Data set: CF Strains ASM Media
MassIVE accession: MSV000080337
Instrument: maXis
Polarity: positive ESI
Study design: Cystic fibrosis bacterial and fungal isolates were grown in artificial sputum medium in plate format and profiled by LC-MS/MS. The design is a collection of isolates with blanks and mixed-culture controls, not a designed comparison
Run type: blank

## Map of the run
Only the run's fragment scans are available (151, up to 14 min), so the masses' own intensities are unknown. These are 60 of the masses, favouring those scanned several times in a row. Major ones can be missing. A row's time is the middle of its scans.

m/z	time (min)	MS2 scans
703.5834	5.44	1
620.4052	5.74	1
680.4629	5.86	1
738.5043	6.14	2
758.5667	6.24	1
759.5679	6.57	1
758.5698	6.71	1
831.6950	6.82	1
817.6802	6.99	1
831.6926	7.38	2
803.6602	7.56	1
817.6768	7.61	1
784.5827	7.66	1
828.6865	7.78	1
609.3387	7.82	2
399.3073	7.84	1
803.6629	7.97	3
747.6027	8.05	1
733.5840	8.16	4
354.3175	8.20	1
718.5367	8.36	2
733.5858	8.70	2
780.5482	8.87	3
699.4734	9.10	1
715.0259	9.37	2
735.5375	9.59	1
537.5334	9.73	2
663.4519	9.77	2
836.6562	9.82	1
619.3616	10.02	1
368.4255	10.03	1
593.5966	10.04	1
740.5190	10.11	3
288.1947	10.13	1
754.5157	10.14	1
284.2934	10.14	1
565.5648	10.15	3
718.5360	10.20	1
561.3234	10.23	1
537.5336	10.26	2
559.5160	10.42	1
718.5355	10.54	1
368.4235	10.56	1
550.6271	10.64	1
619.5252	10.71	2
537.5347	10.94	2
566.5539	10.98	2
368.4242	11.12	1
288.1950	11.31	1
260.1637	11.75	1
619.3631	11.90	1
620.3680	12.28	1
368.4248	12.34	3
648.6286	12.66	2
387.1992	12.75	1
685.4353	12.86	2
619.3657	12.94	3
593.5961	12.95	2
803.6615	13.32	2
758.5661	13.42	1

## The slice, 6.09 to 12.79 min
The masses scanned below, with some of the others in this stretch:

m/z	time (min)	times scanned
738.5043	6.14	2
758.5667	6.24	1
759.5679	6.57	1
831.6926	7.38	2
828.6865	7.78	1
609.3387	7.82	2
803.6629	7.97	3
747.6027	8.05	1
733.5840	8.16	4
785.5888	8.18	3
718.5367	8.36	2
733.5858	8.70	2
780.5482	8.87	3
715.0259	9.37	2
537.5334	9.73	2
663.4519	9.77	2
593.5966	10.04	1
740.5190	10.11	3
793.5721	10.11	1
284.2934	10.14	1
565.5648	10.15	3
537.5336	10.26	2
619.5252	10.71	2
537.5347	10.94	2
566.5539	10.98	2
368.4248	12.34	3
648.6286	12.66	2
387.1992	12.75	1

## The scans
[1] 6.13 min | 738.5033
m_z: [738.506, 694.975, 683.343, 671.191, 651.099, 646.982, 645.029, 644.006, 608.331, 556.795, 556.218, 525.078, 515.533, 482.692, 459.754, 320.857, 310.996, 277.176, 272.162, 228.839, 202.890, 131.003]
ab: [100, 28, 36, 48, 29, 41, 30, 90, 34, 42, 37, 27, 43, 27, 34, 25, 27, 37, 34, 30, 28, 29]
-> Ion formula probably C41H73NO8P+. This scan alone may not settle the call.

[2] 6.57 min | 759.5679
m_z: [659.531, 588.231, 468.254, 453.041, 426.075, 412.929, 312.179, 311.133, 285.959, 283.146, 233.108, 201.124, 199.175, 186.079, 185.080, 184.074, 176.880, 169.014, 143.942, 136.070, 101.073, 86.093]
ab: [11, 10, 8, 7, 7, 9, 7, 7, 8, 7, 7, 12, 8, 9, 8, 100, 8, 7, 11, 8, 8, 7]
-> Ion formula probably C41H80N2O8P+.
Peaks: m/z 169.014 C7H5O5+; m/z 185.080 C9H13O4+; m/z 201.124 C9H17N2O3+; m/z 312.179 C16H26NO5+

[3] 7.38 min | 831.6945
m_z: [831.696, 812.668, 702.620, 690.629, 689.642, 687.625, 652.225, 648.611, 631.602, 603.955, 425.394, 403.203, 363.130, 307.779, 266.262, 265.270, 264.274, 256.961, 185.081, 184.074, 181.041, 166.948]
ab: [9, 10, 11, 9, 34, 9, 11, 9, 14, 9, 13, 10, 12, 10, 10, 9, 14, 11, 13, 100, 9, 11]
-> Tentatively the lipid SM 42:0;O4 (C47H97N2O8P, [M+H-H2O]+).
Peaks: m/z 185.081 C9H13O4+; m/z 831.696 precursor

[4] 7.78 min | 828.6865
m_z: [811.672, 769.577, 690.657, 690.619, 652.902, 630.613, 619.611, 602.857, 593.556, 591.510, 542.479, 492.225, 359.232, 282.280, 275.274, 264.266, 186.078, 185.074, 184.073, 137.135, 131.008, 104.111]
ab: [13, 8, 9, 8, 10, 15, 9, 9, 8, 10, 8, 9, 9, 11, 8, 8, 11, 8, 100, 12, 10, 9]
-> Ion formula probably C48H95NO7P+.
Peaks: m/z 275.274 C20H35+; m/z 282.280 C18H36NO+; m/z 359.232 C19H36O4P+; m/z 591.510 C34H72O5P+; m/z 690.657 C41H89NO4P+

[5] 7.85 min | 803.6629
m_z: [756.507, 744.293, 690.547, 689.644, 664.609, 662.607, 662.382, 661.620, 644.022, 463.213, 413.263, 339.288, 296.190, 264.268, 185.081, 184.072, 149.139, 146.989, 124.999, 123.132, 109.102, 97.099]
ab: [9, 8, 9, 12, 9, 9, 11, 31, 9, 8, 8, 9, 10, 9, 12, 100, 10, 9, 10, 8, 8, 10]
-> Ion formula probably C45H92N2O7P+.
Peaks: m/z 109.102 C8H13+; m/z 185.081 C9H13O4+; m/z 264.268 C18H34N+; m/z 339.288 C21H39O3+; m/z 662.607 C42H80NO4+; m/z 690.547 C38H77NO7P+

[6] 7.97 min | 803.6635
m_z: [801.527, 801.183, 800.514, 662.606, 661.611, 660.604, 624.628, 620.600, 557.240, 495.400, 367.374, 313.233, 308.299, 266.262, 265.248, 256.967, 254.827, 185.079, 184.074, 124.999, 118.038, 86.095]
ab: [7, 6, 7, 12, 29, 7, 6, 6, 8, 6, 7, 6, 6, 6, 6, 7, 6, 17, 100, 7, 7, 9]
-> Ion formula probably C45H92N2O7P+.
Peaks: m/z 620.600 C40H78NO3+; m/z 624.628 C40H82NO3+; m/z 660.604 C39H83NO4P+

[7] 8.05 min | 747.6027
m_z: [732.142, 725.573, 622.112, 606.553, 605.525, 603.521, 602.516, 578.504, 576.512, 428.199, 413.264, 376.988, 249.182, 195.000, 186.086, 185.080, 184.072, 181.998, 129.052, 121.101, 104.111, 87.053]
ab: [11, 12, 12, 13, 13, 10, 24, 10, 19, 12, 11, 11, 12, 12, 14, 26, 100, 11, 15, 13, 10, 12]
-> Ion formula probably C41H84N2O7P+.
Peaks: m/z 121.101 C9H13+; m/z 185.080 C9H13O4+; m/z 249.182 C11H25N2O4+; m/z 413.264 C19H42O7P+; m/z 576.512 C33H71NO4P+; m/z 602.516 C38H68NO4+; m/z 605.525 C35H74O5P+

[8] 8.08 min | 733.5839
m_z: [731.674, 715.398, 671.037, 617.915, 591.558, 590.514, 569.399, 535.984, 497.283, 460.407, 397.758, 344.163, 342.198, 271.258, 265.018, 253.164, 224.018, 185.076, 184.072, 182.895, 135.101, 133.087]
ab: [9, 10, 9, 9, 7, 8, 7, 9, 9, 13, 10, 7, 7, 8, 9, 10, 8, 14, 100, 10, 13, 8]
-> Ion formula probably C40H82N2O7P+.
Peaks: m/z 135.101 C6H15O3+; m/z 590.514 C37H68NO4+

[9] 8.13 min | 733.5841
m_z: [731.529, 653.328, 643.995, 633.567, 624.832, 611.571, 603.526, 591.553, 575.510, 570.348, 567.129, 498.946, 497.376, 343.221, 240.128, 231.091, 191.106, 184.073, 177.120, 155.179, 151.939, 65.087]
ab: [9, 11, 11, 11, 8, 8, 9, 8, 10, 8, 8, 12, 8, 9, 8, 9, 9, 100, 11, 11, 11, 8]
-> Tentatively the lipid SM 35:1;O3 (C40H81N2O7P, [M+H]+).
Peaks: m/z 155.179 C11H23+; m/z 191.106 C12H15O2+; m/z 497.376 C24H54N2O6P+; m/z 611.571 C37H75N2O4+

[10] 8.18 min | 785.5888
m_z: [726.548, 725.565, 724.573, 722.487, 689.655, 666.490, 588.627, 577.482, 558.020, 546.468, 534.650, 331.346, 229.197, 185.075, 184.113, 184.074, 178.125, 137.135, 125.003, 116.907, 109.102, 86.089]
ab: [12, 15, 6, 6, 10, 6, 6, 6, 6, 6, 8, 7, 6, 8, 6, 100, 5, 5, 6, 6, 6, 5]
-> Probably PC 36:3, C44H82NO8P, as [M+H]+. The selected precursor is its M+1 isotope peak.

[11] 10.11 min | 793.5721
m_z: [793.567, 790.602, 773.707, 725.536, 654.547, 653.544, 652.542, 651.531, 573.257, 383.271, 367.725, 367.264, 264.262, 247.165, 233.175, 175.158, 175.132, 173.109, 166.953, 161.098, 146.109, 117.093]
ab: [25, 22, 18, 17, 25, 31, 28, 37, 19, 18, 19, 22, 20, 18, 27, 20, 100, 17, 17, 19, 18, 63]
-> Ion formula probably C46H82O8P+. Another ion of the same compound would help confirm this.
Peaks: m/z 175.132 C9H19O3+; m/z 233.175 C12H25O4+; m/z 793.567 precursor

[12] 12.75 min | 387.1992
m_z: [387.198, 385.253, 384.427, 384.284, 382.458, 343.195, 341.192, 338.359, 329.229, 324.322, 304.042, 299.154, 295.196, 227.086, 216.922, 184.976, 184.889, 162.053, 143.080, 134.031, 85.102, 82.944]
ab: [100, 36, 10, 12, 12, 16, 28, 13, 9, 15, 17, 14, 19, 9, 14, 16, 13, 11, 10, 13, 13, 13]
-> Precursor loses CH2O2 to 341.192. Low-mass fragments fit 85.102 C6H13+.

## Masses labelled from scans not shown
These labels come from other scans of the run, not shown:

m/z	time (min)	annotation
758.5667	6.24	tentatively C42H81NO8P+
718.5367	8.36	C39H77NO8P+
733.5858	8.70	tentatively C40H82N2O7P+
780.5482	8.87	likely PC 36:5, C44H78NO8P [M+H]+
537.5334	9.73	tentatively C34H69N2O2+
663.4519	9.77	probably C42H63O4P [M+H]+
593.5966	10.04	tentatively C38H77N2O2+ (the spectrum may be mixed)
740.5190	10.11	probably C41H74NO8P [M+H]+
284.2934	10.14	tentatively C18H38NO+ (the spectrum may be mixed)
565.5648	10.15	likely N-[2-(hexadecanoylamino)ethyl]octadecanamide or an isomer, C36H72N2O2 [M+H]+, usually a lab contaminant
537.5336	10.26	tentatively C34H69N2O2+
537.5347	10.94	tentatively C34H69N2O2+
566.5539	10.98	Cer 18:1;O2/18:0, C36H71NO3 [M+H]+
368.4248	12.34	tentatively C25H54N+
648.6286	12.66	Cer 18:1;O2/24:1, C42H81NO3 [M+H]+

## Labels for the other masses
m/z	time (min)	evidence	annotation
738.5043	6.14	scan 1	tentatively C41H73NO8P+
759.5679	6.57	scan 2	tentatively C41H80N2O8P+
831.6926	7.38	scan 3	tentatively SM 42:0;O4, C47H97N2O8P [M+H-H2O]+
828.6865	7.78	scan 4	tentatively C48H95NO7P+
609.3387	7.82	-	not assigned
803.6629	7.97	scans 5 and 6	tentatively C45H92N2O7P+
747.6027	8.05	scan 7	tentatively C41H84N2O7P+
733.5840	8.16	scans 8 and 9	tentatively SM 35:1;O3, C40H81N2O7P [M+H]+
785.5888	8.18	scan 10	perhaps an isotope peak of C44H83NO8P+
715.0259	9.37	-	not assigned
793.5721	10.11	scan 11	tentatively C46H82O8P+
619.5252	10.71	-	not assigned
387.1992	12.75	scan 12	not assigned